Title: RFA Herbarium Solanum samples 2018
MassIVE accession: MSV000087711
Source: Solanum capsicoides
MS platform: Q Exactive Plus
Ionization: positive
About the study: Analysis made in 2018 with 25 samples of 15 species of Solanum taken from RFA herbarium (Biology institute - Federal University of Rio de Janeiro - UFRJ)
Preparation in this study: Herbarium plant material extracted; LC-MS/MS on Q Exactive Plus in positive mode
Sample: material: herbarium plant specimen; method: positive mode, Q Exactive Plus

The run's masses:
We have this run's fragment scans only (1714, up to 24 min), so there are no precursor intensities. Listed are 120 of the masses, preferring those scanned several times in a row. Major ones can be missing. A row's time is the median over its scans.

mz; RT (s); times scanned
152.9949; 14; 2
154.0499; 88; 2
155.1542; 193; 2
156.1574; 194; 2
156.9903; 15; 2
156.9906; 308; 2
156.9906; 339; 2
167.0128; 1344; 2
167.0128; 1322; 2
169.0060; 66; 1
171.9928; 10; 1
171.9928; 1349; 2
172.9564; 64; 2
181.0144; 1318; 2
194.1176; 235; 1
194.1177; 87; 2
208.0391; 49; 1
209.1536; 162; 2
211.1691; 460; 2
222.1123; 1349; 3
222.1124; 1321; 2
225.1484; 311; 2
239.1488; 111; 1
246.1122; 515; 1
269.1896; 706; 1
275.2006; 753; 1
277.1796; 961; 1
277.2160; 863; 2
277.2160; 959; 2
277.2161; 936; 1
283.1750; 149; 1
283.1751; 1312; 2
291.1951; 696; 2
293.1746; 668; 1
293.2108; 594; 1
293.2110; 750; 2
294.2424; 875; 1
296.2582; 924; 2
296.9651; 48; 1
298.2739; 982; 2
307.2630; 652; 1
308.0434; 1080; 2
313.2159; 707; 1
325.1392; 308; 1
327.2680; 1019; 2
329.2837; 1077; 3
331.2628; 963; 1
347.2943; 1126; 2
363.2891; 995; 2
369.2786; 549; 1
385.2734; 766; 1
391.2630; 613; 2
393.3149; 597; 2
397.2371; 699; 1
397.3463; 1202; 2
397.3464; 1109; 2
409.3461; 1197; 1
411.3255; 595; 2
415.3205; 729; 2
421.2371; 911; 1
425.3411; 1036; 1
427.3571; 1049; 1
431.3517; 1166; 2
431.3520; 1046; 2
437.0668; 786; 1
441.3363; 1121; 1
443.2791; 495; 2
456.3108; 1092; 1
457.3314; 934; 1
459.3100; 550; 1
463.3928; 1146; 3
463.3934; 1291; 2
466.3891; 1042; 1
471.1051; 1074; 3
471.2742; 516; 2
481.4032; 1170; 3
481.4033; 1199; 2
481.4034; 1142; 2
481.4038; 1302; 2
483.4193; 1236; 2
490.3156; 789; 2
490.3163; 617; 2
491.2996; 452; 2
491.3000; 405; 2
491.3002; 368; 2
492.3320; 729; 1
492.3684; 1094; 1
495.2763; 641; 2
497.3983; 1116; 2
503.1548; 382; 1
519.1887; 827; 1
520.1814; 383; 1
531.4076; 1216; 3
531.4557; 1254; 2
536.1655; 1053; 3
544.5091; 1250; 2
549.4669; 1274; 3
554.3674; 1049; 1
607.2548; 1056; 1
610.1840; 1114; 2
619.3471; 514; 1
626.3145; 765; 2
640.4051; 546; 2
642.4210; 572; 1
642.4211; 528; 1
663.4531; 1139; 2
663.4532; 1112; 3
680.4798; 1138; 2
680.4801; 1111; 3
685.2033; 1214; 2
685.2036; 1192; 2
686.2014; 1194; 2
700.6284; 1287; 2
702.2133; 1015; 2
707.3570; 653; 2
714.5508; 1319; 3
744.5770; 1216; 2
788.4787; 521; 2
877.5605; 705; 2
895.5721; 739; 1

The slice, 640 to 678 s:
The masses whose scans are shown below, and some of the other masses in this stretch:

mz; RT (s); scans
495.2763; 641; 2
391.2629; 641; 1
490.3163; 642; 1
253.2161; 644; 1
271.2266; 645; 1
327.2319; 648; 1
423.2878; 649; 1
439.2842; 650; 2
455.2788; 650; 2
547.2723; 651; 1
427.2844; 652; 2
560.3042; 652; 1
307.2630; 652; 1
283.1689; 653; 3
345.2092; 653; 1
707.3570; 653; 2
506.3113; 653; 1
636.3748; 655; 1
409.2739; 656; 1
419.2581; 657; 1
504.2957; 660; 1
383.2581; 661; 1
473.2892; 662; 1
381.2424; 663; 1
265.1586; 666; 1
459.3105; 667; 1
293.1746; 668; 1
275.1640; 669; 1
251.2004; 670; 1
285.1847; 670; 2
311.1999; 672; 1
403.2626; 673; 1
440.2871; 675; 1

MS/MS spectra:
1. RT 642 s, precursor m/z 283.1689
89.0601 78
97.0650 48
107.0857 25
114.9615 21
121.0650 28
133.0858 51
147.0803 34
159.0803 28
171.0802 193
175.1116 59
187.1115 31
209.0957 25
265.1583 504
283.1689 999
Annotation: The ion is C19H23O2+.
Peaks:
97.0650 = C6H9O+
107.0857 = C8H11+
121.0650 = C8H9O+
147.0803 = C10H11O+
159.0803 = C11H11O+
171.0802 = C12H11O+
175.1116 = C12H15O+
187.1115 = C13H15O+ (loss of C6H8O)
209.0957 = C15H13O+ (loss of C4H10O)
265.1583 = C19H21O+ (loss of H2O)
283.1689 = C19H23O2+ precursor

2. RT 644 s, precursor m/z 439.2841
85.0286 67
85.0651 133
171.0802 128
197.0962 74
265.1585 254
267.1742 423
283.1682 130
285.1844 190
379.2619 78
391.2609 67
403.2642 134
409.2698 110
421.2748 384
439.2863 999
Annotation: The ion is C28H39O4+.
Peaks:
85.0286 = C4H5O2+
85.0651 = C5H9O+
171.0802 = C12H11O+
197.0962 = C14H13O+
265.1585 = C19H21O+
267.1742 = C19H23O+
285.1844 = C19H25O2+
379.2619 = C26H35O2+ (loss of C2H4O2)
403.2642 = C28H35O2+ (loss of 2 H2O)
421.2748 = C28H37O3+ (loss of H2O)
439.2863 = C28H39O4+ precursor

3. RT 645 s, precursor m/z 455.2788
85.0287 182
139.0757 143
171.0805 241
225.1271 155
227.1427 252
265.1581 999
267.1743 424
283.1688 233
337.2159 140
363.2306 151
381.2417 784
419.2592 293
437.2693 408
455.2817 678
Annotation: The ion is C28H39O5+.
Peaks:
85.0287 = C4H5O2+
139.0757 = C8H11O2+
171.0805 = C12H11O+
225.1271 = C16H17O+
227.1427 = C16H19O+
265.1581 = C19H21O+
267.1743 = C19H23O+
283.1688 = C19H23O2+
337.2159 = C23H29O2+
363.2306 = C25H31O2+ (loss of C3H8O3)
381.2417 = C25H33O3+ (loss of C3H6O2)
419.2592 = C28H35O3+ (loss of 2 H2O)
437.2693 = C28H37O4+ (loss of H2O)
455.2817 = C28H39O5+ precursor

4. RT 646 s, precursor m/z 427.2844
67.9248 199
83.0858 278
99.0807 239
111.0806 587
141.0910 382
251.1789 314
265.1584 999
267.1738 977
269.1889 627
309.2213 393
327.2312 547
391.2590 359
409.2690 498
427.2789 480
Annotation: The ion is C27H39O4+. Class: Steroids and steroid derivatives.
Peaks:
83.0858 = C6H11+
99.0807 = C6H11O+
111.0806 = C7H11O+
141.0910 = C8H13O2+
251.1789 = C19H23+
265.1584 = C19H21O+
267.1738 = C19H23O+
309.2213 = C22H29O+
327.2312 = C22H31O2+

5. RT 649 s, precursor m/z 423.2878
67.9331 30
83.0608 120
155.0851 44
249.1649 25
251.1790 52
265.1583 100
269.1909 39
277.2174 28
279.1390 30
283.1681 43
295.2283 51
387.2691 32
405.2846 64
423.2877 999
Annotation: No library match. Formula: undetermined. By mass alone: 155.0851 C12H11+, 83.0608 C4H7N2+.

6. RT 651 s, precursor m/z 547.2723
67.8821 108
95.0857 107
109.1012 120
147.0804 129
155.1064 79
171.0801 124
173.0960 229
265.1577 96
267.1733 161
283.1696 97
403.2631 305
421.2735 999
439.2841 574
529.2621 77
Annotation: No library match. Formula: undetermined. By mass alone: 155.1064 C9H15O2+, 109.1012 C8H13+, 95.0857 C7H11+.

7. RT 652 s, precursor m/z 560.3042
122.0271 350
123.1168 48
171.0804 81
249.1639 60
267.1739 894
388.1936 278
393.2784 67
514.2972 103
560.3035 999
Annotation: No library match. Tentative formulas, best first: C31H46NO6S+ 0.90. The first would be C31H45NO6S as [M+H]+. Assuming C31H46NO6S+: fragment formulas: 514.2972 C30H44NO4S+, 393.2784 C27H37O2+, 388.1936 C22H30NO3S+, 267.1739 C19H23O+, 249.1639 C19H21+, 171.0804 C12H11O+, 123.1168 C9H15+, 122.0271 C3H8NO2S+.

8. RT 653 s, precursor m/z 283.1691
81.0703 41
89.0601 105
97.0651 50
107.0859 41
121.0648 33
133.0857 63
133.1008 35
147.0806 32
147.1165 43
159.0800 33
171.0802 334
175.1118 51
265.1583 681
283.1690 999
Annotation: The ion is C19H23O2+.
Peaks:
81.0703 = C6H9+
97.0651 = C6H9O+
107.0859 = C8H11+
121.0648 = C8H9O+
133.1008 = C10H13+
147.0806 = C10H11O+
147.1165 = C11H15+
159.0800 = C11H11O+
171.0802 = C12H11O+
175.1118 = C12H15O+
265.1583 = C19H21O+ (loss of H2O)
283.1690 = C19H23O2+ precursor

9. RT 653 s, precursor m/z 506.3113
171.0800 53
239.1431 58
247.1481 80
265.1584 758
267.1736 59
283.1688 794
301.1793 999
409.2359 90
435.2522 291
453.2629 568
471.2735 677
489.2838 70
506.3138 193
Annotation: The ion is C28H44NO7+.
Peaks:
171.0800 = C12H11O+
239.1431 = C17H19O+
247.1481 = C19H19+
265.1584 = C19H21O+
267.1736 = C19H23O+
283.1688 = C19H23O2+
301.1793 = C19H25O3+
435.2522 = C28H35O4+
453.2629 = C28H37O5+ (loss of 2 H2O + NH3)
471.2735 = C28H39O6+ (loss of H2O + NH3)
489.2838 = C28H41O7+ (loss of NH3)
506.3138 = C28H44NO7+ precursor

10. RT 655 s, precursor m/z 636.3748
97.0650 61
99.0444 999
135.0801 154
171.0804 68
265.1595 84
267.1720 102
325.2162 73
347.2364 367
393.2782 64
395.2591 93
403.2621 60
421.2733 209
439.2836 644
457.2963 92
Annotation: Ion formula probably C34H54NO10+.
Peaks:
97.0650 = C6H9O+
99.0444 = C5H7O2+
135.0801 = C9H11O+
171.0804 = C12H11O+
265.1595 = C19H21O+
325.2162 = C22H29O2+
347.2364 = C25H31O+
393.2782 = C27H37O2+
395.2591 = C26H35O3+
439.2836 = C28H39O4+
457.2963 = C28H41O5+

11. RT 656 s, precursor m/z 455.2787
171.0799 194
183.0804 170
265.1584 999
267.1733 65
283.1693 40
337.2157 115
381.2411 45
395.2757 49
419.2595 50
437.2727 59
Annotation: The ion is C28H39O5+.
Peaks:
171.0799 = C12H11O+
183.0804 = C13H11O+
265.1584 = C19H21O+
267.1733 = C19H23O+
283.1693 = C19H23O2+
337.2157 = C23H29O2+
381.2411 = C25H33O3+ (loss of C3H6O2)

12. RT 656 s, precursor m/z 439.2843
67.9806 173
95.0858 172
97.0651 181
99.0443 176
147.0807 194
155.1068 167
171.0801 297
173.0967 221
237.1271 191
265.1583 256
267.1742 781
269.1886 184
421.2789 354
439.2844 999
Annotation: The ion is C28H39O4+.
Peaks:
95.0858 = C7H11+
97.0651 = C6H9O+
99.0443 = C5H7O2+
147.0807 = C10H11O+
155.1068 = C9H15O2+
171.0801 = C12H11O+
173.0967 = C12H13O+
237.1271 = C17H17O+
265.1583 = C19H21O+
267.1742 = C19H23O+
439.2844 = C28H39O4+ precursor

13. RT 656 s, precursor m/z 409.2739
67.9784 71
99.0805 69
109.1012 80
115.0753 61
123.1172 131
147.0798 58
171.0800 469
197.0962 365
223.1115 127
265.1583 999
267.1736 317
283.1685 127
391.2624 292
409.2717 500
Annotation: The ion is C27H37O3+.
Peaks:
99.0805 = C6H11O+
109.1012 = C8H13+
115.0753 = C6H11O2+
123.1172 = C9H15+
147.0798 = C10H11O+
171.0800 = C12H11O+
197.0962 = C14H13O+
223.1115 = C16H15O+
265.1583 = C19H21O+
267.1736 = C19H23O+
283.1685 = C19H23O2+
391.2624 = C27H35O2+ (loss of H2O)
409.2717 = C27H37O3+ precursor

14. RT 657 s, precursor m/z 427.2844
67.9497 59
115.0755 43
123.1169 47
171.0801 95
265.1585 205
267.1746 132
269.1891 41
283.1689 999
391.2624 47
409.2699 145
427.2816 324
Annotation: The ion is C27H39O4+.
Peaks:
115.0755 = C6H11O2+
123.1169 = C9H15+
171.0801 = C12H11O+
265.1585 = C19H21O+
267.1746 = C19H23O+
269.1891 = C19H25O+
283.1689 = C19H23O2+
391.2624 = C27H35O2+ (loss of 2 H2O)
427.2816 = C27H39O4+ precursor

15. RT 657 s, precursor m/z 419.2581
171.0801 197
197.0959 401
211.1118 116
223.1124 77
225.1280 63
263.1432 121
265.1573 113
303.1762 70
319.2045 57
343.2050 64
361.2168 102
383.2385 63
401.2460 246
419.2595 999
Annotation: The ion is C28H35O3+.
Peaks:
171.0801 = C12H11O+
197.0959 = C14H13O+
211.1118 = C15H15O+
223.1124 = C16H15O+
225.1280 = C16H17O+
263.1432 = C19H19O+
343.2050 = C25H27O+ (loss of C3H8O2)
361.2168 = C25H29O2+ (loss of C3H6O)
419.2595 = C28H35O3+ precursor

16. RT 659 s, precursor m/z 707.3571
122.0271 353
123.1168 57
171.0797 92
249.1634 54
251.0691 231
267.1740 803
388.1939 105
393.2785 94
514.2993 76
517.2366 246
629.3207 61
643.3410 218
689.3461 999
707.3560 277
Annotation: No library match. Formula: undetermined. Mass differences fit H2O to 689.3461, CH2O2 + H2O to 643.3410. By mass alone: 123.1168 C9H15+.

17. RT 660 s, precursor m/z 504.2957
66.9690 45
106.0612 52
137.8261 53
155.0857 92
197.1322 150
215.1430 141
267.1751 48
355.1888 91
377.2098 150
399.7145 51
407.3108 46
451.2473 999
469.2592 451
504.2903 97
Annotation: Ion formula probably C28H42NO7+.
Peaks:
155.0857 = C12H11+
197.1322 = C15H17+
215.1430 = C15H19O+
267.1751 = C19H23O+
451.2473 = C28H35O5+ (loss of 2 H2O + NH3)
469.2592 = C28H37O6+ (loss of H2O + NH3)
504.2903 = C28H42NO7+ precursor

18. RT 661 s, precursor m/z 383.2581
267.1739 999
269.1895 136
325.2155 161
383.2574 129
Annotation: The ion is C25H35O3+.
Peaks:
267.1739 = C19H23O+
269.1895 = C19H25O+
325.2155 = C22H29O2+ (loss of C3H6O)
383.2574 = C25H35O3+ precursor

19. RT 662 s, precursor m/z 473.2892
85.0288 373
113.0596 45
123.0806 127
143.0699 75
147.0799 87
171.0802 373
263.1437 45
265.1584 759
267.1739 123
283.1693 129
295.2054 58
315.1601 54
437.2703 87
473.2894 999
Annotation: The ion is C28H41O6+. Class: Steroids and steroid derivatives.
Peaks:
85.0288 = C4H5O2+
113.0596 = C6H9O2+
123.0806 = C8H11O+
143.0699 = C7H11O3+
147.0799 = C10H11O+
171.0802 = C12H11O+
265.1584 = C19H21O+
267.1739 = C19H23O+
283.1693 = C19H23O2+
295.2054 = C21H27O+
315.1601 = C19H23O4+
473.2894 = C28H41O6+ precursor

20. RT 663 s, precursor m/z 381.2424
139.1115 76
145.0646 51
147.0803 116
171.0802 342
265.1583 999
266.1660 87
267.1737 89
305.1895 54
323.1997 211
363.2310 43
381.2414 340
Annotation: The ion is C25H33O3+.
Peaks:
139.1115 = C9H15O+
145.0646 = C10H9O+
147.0803 = C10H11O+
171.0802 = C12H11O+
265.1583 = C19H21O+
267.1737 = C19H23O+
305.1895 = C22H25O+ (loss of C3H8O2)
323.1997 = C22H27O2+ (loss of C3H6O)
363.2310 = C25H31O2+ (loss of H2O)
381.2414 = C25H33O3+ precursor

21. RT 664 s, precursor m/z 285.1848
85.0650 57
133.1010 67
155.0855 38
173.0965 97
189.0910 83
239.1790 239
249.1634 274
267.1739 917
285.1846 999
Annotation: The ion is C19H25O2+.
Peaks:
85.0650 = C5H9O+
133.1010 = C10H13+
155.0855 = C12H11+
173.0965 = C12H13O+
189.0910 = C12H13O2+ (loss of C7H12)
239.1790 = C18H23+ (loss of CH2O2)
249.1634 = C19H21+ (loss of 2 H2O)
267.1739 = C19H23O+ (loss of H2O)
285.1846 = C19H25O2+ precursor

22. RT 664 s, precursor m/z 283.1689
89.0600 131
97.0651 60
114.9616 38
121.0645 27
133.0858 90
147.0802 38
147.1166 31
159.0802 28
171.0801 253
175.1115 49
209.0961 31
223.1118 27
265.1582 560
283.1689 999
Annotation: The ion is C19H23O2+.
Peaks:
97.0651 = C6H9O+
121.0645 = C8H9O+
147.0802 = C10H11O+
147.1166 = C11H15+
159.0802 = C11H11O+
171.0801 = C12H11O+
175.1115 = C12H15O+
209.0961 = C15H13O+ (loss of C4H10O)
223.1118 = C16H15O+ (loss of C3H8O)
265.1582 = C19H21O+ (loss of H2O)
283.1689 = C19H23O2+ precursor

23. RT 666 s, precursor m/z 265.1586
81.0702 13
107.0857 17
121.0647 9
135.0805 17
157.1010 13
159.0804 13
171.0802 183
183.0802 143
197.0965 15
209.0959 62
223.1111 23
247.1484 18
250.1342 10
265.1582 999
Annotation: The ion is C19H21O+.
Peaks:
81.0702 = C6H9+
107.0857 = C8H11+
121.0647 = C8H9O+
135.0805 = C9H11O+
157.1010 = C12H13+
159.0804 = C11H11O+
171.0802 = C12H11O+ (loss of C7H10)
183.0802 = C13H11O+ (loss of C6H10)
197.0965 = C14H13O+ (loss of C5H8)
209.0959 = C15H13O+ (loss of C4H8)
223.1111 = C16H15O+ (loss of C3H6)
247.1484 = C19H19+ (loss of H2O)
265.1582 = C19H21O+ precursor

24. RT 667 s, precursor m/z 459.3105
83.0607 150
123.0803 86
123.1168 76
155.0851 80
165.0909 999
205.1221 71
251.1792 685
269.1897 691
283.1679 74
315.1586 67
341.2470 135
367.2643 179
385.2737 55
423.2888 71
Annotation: Ion formula probably C28H43O5+.
Peaks:
123.0803 = C8H11O+
123.1168 = C9H15+
155.0851 = C12H11+
165.0909 = C10H13O2+
205.1221 = C13H17O2+
251.1792 = C19H23+
269.1897 = C19H25O+
315.1586 = C19H23O4+
341.2470 = C23H33O2+
367.2643 = C25H35O2+ (loss of C3H8O3)
385.2737 = C25H37O3+ (loss of C3H6O2)
423.2888 = C28H39O3+ (loss of 2 H2O)

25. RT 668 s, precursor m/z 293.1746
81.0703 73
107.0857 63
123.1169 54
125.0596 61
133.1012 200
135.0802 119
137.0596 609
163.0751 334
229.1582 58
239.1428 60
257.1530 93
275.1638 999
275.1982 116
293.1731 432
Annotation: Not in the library, but it fragments like 9a-hydroxy-3,4a,5-trimethyl-5,6,7,8,8a,9-hexahydro-4H-benzo[f][1]benzofuran-2-one (CC1=C2CC3(C)C(C)CCCC3CC2(O)OC1=O) offset by +42.0106 = +C2H2O. Ion C17H25O4+, neutral C17H24O4. The link is tentative.
Peaks:
81.0703 = C6H9+
107.0857 = C8H11+
125.0596 = C7H9O2+
133.1012 = C10H13+
135.0802 = C9H11O+
137.0596 = C8H9O2+
163.0751 = C10H11O2+
229.1582 = C16H21O+ (loss of CH2O2 + H2O)
239.1428 = C17H19O+ (loss of 3 H2O)
257.1530 = C17H21O2+ (loss of 2 H2O)
275.1638 = C17H23O3+ (loss of H2O)
293.1731 = C17H25O4+ precursor

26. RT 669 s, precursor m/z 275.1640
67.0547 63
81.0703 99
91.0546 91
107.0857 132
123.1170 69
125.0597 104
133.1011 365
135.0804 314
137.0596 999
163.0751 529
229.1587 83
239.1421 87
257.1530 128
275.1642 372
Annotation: The ion is C17H23O3+.
Peaks:
67.0547 = C5H7+
81.0703 = C6H9+
91.0546 = C7H7+
107.0857 = C8H11+
123.1170 = C9H15+
125.0597 = C7H9O2+
133.1011 = C10H13+
135.0804 = C9H11O+
137.0596 = C8H9O2+
163.0751 = C10H11O2+
229.1587 = C16H21O+ (loss of CH2O2)
239.1421 = C17H19O+ (loss of 2 H2O)
257.1530 = C17H21O2+ (loss of H2O)
275.1642 = C17H23O3+ precursor

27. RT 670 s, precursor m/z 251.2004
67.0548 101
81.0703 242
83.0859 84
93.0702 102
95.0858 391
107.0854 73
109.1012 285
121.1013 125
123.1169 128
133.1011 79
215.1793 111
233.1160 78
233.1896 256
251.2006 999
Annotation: The ion is C16H27O2+. Class: Fatty Acyls.
Peaks:
67.0548 = C5H7+
81.0703 = C6H9+
83.0859 = C6H11+
93.0702 = C7H9+
95.0858 = C7H11+
107.0854 = C8H11+
109.1012 = C8H13+
123.1169 = C9H15+
133.1011 = C10H13+
215.1793 = C16H23+ (loss of 2 H2O)
233.1896 = C16H25O+ (loss of H2O)
251.2006 = C16H27O2+ precursor

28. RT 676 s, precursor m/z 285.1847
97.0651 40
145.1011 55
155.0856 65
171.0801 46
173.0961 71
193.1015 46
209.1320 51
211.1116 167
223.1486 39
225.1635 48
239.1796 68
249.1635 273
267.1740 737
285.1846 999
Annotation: The ion is C19H25O2+.
Peaks:
97.0651 = C6H9O+
145.1011 = C11H13+
155.0856 = C12H11+
171.0801 = C12H11O+
173.0961 = C12H13O+
209.1320 = C16H17+ (loss of C3H8O2)
211.1116 = C15H15O+ (loss of C4H10O)
223.1486 = C17H19+ (loss of C2H6O2)
225.1635 = C17H21+ (loss of C2H4O2)
239.1796 = C18H23+ (loss of CH2O2)
249.1635 = C19H21+ (loss of 2 H2O)
267.1740 = C19H23O+ (loss of H2O)
285.1846 = C19H25O2+ precursor

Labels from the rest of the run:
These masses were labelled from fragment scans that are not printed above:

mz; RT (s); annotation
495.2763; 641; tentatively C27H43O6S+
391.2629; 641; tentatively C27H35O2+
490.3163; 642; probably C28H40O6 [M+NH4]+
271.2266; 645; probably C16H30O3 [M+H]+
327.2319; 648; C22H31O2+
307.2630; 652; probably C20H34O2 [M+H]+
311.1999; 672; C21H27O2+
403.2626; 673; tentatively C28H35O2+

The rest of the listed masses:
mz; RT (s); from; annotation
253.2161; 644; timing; probably [M+H-H2O]+ of the molecule that gives 271.2266 (C16H30O3)
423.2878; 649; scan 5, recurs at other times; unlabelled (perhaps background, or a peak's tail)
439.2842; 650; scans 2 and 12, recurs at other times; C28H39O4+ (perhaps background, or a peak's tail)
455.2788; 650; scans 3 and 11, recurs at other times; C28H39O5+ (perhaps background, or a peak's tail)
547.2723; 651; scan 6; unlabelled
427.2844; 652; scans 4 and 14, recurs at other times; C27H39O4+ (perhaps background, or a peak's tail)
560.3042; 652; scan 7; unlabelled
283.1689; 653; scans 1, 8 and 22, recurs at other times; C19H23O2+ (perhaps background, or a peak's tail)
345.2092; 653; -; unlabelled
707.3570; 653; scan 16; unlabelled
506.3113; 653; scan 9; C28H44NO7+
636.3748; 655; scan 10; tentatively C34H54NO10+
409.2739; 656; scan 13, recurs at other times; C27H37O3+ (perhaps background, or a peak's tail)
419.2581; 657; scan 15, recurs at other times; C28H35O3+ (perhaps background, or a peak's tail)
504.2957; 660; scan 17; tentatively C28H42NO7+
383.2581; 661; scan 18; C25H35O3+
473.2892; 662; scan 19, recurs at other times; C28H41O6+ (perhaps background, or a peak's tail)
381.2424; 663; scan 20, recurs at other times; C25H33O3+ (perhaps background, or a peak's tail)
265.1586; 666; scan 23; C19H21O+
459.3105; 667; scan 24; tentatively C28H43O5+
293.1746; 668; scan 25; C17H25O4+
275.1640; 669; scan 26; C17H23O3+
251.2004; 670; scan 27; C16H27O2+
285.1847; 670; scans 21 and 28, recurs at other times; C19H25O2+ (perhaps background, or a peak's tail)
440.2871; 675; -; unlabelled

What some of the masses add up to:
- At 645 s, 2 masses probably come from one molecule, C16H30O3: 271.2266 [M+H]+ and 253.2161 [M+H-H2O]+.